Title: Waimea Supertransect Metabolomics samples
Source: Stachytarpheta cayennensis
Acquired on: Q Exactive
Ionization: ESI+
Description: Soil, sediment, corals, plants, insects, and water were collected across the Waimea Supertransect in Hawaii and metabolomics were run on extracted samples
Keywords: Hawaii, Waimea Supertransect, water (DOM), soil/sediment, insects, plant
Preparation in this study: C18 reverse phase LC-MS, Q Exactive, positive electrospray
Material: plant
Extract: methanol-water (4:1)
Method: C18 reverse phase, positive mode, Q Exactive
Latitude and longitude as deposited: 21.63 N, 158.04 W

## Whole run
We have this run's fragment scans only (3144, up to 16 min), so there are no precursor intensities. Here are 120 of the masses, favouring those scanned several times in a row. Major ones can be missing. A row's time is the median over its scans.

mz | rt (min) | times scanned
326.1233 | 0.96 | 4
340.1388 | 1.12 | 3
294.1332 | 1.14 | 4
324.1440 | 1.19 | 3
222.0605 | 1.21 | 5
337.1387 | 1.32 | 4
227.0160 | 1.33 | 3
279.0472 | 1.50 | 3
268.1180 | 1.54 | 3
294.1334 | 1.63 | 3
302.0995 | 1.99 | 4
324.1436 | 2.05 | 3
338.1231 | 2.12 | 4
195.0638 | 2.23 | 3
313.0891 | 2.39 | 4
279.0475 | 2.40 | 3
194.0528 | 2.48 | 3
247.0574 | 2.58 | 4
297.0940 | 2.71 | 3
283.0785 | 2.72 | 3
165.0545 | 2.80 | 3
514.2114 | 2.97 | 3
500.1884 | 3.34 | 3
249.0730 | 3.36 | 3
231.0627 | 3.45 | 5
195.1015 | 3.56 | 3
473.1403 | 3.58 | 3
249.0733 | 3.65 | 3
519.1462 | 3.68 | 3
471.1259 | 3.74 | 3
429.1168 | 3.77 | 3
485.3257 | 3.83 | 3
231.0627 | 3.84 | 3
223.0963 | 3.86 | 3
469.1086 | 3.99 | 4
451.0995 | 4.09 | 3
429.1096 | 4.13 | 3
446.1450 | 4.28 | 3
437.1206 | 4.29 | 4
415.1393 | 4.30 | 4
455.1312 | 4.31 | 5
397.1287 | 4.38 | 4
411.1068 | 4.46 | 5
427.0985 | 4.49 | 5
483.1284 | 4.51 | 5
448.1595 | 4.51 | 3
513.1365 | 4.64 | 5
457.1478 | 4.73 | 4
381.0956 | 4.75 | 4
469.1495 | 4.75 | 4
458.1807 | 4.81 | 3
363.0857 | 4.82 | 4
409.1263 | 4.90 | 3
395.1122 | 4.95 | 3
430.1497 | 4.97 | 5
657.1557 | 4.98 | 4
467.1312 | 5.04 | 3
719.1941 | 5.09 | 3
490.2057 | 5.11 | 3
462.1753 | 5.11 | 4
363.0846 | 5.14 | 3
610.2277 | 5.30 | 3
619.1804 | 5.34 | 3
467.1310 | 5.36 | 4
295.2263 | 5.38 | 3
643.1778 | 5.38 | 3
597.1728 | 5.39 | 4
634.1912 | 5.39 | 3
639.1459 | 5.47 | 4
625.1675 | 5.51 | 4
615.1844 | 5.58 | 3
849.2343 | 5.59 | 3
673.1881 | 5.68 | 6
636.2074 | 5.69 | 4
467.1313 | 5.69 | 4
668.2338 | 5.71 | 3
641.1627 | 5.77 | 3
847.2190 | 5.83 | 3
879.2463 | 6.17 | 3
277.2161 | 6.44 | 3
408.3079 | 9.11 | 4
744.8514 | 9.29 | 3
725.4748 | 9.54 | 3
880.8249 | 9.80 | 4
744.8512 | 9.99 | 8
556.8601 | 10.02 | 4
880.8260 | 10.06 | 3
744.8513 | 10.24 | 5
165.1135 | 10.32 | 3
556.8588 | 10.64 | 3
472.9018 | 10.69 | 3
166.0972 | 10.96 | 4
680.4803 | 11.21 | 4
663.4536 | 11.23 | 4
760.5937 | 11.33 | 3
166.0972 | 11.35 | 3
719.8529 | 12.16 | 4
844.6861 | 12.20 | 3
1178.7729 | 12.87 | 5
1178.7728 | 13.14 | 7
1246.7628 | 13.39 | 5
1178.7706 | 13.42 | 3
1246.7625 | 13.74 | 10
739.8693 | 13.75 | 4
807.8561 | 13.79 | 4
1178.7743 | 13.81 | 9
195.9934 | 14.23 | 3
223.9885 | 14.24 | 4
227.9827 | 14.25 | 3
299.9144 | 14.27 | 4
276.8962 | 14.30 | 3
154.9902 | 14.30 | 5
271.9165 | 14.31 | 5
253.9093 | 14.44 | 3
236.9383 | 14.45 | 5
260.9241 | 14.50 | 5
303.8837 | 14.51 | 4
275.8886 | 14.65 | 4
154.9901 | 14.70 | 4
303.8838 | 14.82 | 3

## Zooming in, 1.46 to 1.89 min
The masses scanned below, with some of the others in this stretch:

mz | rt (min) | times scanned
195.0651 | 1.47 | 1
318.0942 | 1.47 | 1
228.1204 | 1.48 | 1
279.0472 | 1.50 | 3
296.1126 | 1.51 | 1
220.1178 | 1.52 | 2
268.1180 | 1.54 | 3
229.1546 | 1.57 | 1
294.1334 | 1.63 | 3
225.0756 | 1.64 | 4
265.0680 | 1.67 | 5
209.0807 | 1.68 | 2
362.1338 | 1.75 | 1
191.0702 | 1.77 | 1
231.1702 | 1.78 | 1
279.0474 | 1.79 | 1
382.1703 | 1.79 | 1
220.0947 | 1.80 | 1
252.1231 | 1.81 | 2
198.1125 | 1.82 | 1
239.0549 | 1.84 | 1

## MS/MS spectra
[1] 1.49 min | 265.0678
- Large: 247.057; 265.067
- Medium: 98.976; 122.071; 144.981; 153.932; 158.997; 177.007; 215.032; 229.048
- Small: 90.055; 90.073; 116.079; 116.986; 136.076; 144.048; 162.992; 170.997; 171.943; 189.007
Losses from the precursor: H2O to 247.057, 2 H2O to 229.048. Small ions: 122.071 C6H8N3+, 90.055 C3H8NO2+. Candidate ion formulas, none certain: C9H9N6O4+ 0.24. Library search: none.

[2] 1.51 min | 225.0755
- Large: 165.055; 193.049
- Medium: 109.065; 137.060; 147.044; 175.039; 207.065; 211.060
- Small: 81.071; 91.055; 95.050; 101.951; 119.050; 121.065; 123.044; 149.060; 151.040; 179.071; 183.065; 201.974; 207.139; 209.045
Ion formula C11H13O5+; adduct and structure open.
Peak formulas, by exact mass: 81.071: C6H9+; 91.055: C7H7+; 109.065: C7H9O+; 123.044: C7H7O2+; 137.060: C8H9O2+ (loss of C3H4O3); 147.044: C9H7O2+ (loss of C2H6O3); 165.055: C9H9O3+ (loss of C2H4O2); 175.039: C10H7O3+; 193.049: C10H9O4+ (loss of CH4O); 207.065: C11H11O4+ (loss of H2O); 211.060: C10H11O5+ (loss of CH2)

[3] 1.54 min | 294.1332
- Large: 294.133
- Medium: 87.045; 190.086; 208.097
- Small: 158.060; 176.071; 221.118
Ion formula C15H20NO5+; adduct and structure open.
Peak formulas, by exact mass: 87.045: C4H7O2+; 158.060: C10H8NO+; 190.086: C11H12NO2+; 208.097: C11H14NO3+ (loss of C4H6O2); 294.133: C15H20NO5+ (precursor)

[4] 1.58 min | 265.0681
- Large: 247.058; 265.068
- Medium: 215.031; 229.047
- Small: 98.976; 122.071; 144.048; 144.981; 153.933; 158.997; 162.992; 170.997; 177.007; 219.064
Likely formula C11H14O6 ([M+Na]+, ion C11H14NaO6+).
Peak formulas, by exact mass: 219.064: C10H12NaO4+ (loss of CH2O2); 247.058: C11H12NaO5+ (loss of H2O); 265.068: C11H14NaO6+ (precursor)
Possible structures for C11H14O6 [M+Na]+ (probability): COC(=O)C1=COC(O)C2C(C)=CC(O)C12O (11%); COC(=O)C1=COC(O)C2C1C=CC2(O)CO (6%); COC(=O)C1=COC(O)=C2C(C)(O)CCC12O (4%); COC(=O)C1=COC(O)C2C(CO)=CCC12O (in silico) (4%); other (75%)

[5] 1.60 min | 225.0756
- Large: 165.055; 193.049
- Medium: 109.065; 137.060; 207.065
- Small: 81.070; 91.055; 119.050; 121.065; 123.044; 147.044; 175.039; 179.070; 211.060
Ion formula C11H13O5+; adduct and structure open.
Peak formulas, by exact mass: 91.055: C7H7+; 109.065: C7H9O+; 123.044: C7H7O2+; 137.060: C8H9O2+ (loss of C3H4O3); 147.044: C9H7O2+ (loss of C2H6O3); 165.055: C9H9O3+ (loss of C2H4O2); 175.039: C10H7O3+; 193.049: C10H9O4+ (loss of CH4O); 207.065: C11H11O4+ (loss of H2O)

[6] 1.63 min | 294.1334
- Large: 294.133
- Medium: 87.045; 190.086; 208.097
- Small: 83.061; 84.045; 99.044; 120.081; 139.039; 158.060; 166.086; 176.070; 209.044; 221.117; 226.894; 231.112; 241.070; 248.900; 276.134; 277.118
Ion formula C15H20NO5+; adduct and structure open.
Peak formulas, by exact mass: 84.045: C4H6NO+; 87.045: C4H7O2+; 99.044: C5H7O2+; 120.081: C8H10N+; 158.060: C10H8NO+; 166.086: C9H12NO2+; 190.086: C11H12NO2+; 208.097: C11H14NO3+ (loss of C4H6O2); 221.117: C13H17O3+ (loss of C2H3NO2); 294.133: C15H20NO5+ (precursor)

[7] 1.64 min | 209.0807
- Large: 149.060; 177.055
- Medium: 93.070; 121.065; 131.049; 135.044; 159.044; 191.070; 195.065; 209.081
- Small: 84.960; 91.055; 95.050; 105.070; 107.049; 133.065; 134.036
Ion formula C11H13O4+; adduct and structure open.
Peak formulas, by exact mass: 93.070: C7H9+; 107.049: C7H7O+; 121.065: C8H9O+ (loss of C3H4O3); 131.049: C9H7O+ (loss of C2H6O3); 135.044: C8H7O2+ (loss of C3H6O2); 149.060: C9H9O2+ (loss of C2H4O2); 159.044: C10H7O2+; 177.055: C10H9O3+ (loss of CH4O); 191.070: C11H11O3+ (loss of H2O); 195.065: C10H11O4+ (loss of CH2); 209.081: C11H13O4+ (precursor)

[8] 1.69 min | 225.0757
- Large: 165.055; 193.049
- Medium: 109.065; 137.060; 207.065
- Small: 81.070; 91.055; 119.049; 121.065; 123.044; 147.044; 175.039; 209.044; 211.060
Ion formula C11H13O5+; adduct and structure open.
Peak formulas, by exact mass: 109.065: C7H9O+; 123.044: C7H7O2+; 137.060: C8H9O2+ (loss of C3H4O3); 147.044: C9H7O2+ (loss of C2H6O3); 165.055: C9H9O3+ (loss of C2H4O2); 175.039: C10H7O3+; 193.049: C10H9O4+ (loss of CH4O); 207.065: C11H11O4+ (loss of H2O)

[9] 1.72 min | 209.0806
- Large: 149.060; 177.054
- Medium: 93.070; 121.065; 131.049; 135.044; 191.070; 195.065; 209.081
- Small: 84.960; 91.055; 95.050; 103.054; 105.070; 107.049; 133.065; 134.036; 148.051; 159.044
Ion formula C11H13O4+; adduct and structure open.
Peak formulas, by exact mass: 91.055: C7H7+; 93.070: C7H9+; 107.049: C7H7O+; 121.065: C8H9O+ (loss of C3H4O3); 131.049: C9H7O+ (loss of C2H6O3); 135.044: C8H7O2+ (loss of C3H6O2); 149.060: C9H9O2+ (loss of C2H4O2); 159.044: C10H7O2+; 177.054: C10H9O3+ (loss of CH4O); 191.070: C11H11O3+ (loss of H2O); 195.065: C10H11O4+ (loss of CH2); 209.081: C11H13O4+ (precursor)

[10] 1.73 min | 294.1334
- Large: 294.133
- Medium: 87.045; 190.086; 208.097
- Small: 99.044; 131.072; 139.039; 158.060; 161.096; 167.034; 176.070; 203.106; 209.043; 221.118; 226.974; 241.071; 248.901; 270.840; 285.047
Ion formula C15H20NO5+; adduct and structure open.
Peak formulas, by exact mass: 87.045: C4H7O2+; 99.044: C5H7O2+; 139.039: C7H7O3+; 158.060: C10H8NO+; 176.070: C10H10NO2+; 190.086: C11H12NO2+; 203.106: C13H15O2+ (loss of C2H5NO3); 208.097: C11H14NO3+ (loss of C4H6O2); 221.118: C13H17O3+ (loss of C2H3NO2); 294.133: C15H20NO5+ (precursor)

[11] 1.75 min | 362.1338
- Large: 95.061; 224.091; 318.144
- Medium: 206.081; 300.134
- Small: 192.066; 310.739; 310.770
Losses from the precursor: CO2 to 318.144. Small ions: 95.061 C5H7N2+. Candidate ion formulas, none certain: C17H20N3O6+ 0.32. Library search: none.

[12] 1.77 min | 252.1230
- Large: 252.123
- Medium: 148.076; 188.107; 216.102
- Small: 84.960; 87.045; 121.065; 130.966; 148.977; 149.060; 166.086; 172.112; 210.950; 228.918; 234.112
Likely formula C13H17NO4 ([M+H]+, ion C13H18NO4+).
Peak formulas, by exact mass: 87.045: C4H7O2+; 121.065: C8H9O+; 148.076: C9H10NO+; 149.060: C9H9O2+; 166.086: C9H12NO2+ (loss of C4H6O2); 172.112: C12H14N+ (loss of CH4O4); 188.107: C12H14NO+ (loss of CH2O2 + H2O); 216.102: C13H14NO2+ (loss of 2 H2O); 234.112: C13H16NO3+ (loss of H2O); 252.123: C13H18NO4+ (precursor)

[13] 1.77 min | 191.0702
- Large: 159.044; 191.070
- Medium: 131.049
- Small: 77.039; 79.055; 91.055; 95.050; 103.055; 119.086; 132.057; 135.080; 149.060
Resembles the [M+H-H2O]+ spectrum of Sinapyl alcohol (COc1cc(C=CCO)cc(OC)c1O, m/z 193.0859); the precursor differs by -H2. Ion formula C11H11O3+. The formula is firmer than the structure.
Peak formulas, by exact mass: 77.039: C6H5+; 79.055: C6H7+; 91.055: C7H7+; 95.050: C6H7O+ (loss of C5H4O2); 103.055: C8H7+ (loss of C3H4O3); 119.086: C9H11+ (loss of C2O3); 131.049: C9H7O+ (loss of C2H4O2); 135.080: C9H11O+ (loss of C2O2); 149.060: C9H9O2+ (loss of C2H2O); 159.044: C10H7O2+ (loss of CH4O); 191.070: C11H11O3+ (precursor)

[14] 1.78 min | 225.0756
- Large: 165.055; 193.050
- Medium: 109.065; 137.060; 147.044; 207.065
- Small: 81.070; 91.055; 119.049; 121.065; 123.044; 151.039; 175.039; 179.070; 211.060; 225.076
Ion formula C11H13O5+; adduct and structure open.
Peak formulas, by exact mass: 109.065: C7H9O+; 119.049: C8H7O+; 137.060: C8H9O2+ (loss of C3H4O3); 147.044: C9H7O2+ (loss of C2H6O3); 165.055: C9H9O3+ (loss of C2H4O2); 175.039: C10H7O3+; 193.050: C10H9O4+ (loss of CH4O); 207.065: C11H11O4+ (loss of H2O); 211.060: C10H11O5+ (loss of CH2); 225.076: C11H13O5+ (precursor)

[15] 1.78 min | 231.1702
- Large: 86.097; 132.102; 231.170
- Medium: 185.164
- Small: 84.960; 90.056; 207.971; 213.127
Likely formula C11H22N2O3 ([M+H]+, ion C11H23N2O3+). Likely class: Carboxylic acids and derivatives.
Peak formulas, by exact mass: 86.097: C5H12N+; 90.056: C3H8NO2+; 132.102: C6H14NO2+ (loss of C5H9NO); 231.170: C11H23N2O3+ (precursor)
Possible structures for C11H22N2O3 [M+H]+ (probability): Valylleucine, CC(C)CC(NC(=O)C(N)C(C)C)C(=O)O (6%); ValylIsoleucine, CCC(C)C(NC(=O)C(N)C(C)C)C(=O)O (6%); other (88%)

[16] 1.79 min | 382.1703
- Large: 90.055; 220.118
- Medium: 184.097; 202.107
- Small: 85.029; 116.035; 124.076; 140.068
Ion formula C15H28NO10+; adduct and structure open. Likely class: Fatty Acyls.
Peak formulas, by exact mass: 90.055: C3H8NO2+; 116.035: C4H6NO3+; 184.097: C9H14NO3+; 202.107: C9H16NO4+; 220.118: C9H18NO5+

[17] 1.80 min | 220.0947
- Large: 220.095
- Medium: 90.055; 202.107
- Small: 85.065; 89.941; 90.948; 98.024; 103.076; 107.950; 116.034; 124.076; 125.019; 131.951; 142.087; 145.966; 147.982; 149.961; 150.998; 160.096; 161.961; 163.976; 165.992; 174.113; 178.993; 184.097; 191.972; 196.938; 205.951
Ion formula probably C10H15NNaO3+. This ion alone may not settle the call.
Peak formulas, by exact mass: 85.065: C5H9O+; 90.055: C3H8NO2+; 98.024: C4H4NO2+; 103.076: C5H11O2+; 116.034: C4H6NO3+; 124.076: C7H10NO+ (loss of C3H5NaO2); 142.087: C7H12NO2+ (loss of C3H3NaO); 184.097: C9H14NO3+ (loss of CHNa); 220.095: C10H15NNaO3+ (precursor)

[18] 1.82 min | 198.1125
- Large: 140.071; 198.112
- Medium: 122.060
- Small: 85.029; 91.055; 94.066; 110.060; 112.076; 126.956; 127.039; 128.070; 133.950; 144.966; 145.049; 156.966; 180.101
Ion formula C10H16NO3+; adduct and structure open.
Peak formulas, by exact mass: 85.029: C4H5O2+; 94.066: C6H8N+; 112.076: C6H10NO+ (loss of C4H6O2); 122.060: C7H8NO+ (loss of C3H8O2); 127.039: C6H7O3+ (loss of C4H9N); 128.070: C6H10NO2+ (loss of C4H6O); 140.071: C7H10NO2+ (loss of C3H6O); 198.112: C10H16NO3+ (precursor)

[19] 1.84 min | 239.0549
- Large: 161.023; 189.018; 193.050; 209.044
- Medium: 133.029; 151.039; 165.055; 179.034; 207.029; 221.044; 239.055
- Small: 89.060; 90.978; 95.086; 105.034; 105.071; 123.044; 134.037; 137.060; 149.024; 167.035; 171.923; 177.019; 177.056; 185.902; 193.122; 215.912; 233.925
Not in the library, but it fragments like IsoFerulic acid (COc1ccc(C=CC(=O)O)cc1O) offset by +43.9898 = +CO2. So [M+H]+ of C11H10O6. The link is tentative.
Peak formulas, by exact mass: 105.034: C7H5O+; 133.029: C8H5O2+; 137.060: C8H9O2+; 149.024: C8H5O3+ (loss of C3H6O3); 151.039: C8H7O3+ (loss of C3H4O3); 161.023: C9H5O3+ (loss of C2H6O3); 165.055: C9H9O3+ (loss of C2H2O3); 177.056: C10H9O3+ (loss of CH2O3); 179.034: C9H7O4+ (loss of C2H4O2); 193.050: C10H9O4+ (loss of CH2O2); 207.029: C10H7O5+ (loss of CH4O); 221.044: C11H9O5+ (loss of H2O); 239.055: C11H11O6+ (precursor)

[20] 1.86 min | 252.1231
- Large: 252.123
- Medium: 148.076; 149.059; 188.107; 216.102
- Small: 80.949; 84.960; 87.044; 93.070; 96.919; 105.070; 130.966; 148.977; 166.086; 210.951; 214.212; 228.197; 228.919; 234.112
Likely formula C13H17NO4 ([M+H]+, ion C13H18NO4+).
Peak formulas, by exact mass: 87.044: C4H7O2+; 93.070: C7H9+; 105.070: C8H9+; 148.076: C9H10NO+; 149.059: C9H9O2+; 188.107: C12H14NO+ (loss of CH2O2 + H2O); 216.102: C13H14NO2+ (loss of 2 H2O); 252.123: C13H18NO4+ (precursor)

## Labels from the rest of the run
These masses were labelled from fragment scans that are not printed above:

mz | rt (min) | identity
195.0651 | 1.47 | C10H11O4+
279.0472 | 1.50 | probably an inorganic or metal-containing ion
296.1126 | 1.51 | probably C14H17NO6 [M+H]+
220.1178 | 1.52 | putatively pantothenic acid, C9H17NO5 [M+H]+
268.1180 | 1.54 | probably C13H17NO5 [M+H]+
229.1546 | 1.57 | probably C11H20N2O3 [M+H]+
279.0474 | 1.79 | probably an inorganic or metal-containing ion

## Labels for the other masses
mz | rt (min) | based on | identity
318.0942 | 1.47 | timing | probably [M+Na]+ of the molecule that gives 296.1126 (C14H17NO6)
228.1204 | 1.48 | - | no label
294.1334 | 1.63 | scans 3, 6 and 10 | C15H20NO5+
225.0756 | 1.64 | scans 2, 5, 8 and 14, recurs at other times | C11H13O5+ (perhaps background, or a peak's tail)
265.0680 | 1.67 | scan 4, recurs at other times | probably C11H14O6 [M+Na]+ (perhaps background, or a peak's tail)
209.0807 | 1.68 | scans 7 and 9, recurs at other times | C11H13O4+ (perhaps background, or a peak's tail)
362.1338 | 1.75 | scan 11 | no label
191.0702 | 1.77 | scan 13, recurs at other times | C11H11O3+ (perhaps background, or a peak's tail)
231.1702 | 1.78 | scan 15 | probably C11H22N2O3 [M+H]+
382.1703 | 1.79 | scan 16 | C15H28NO10+
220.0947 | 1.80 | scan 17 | tentatively C10H15NNaO3+
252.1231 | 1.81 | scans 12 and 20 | probably C13H17NO4 [M+H]+
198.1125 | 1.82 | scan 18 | C10H16NO3+
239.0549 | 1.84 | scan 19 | probably C11H10O6 [M+H]+

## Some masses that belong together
- At 1.51 min, 2 masses probably come from one molecule, C14H17NO6: 296.1126 [M+H]+ and 318.0942 [M+Na]+.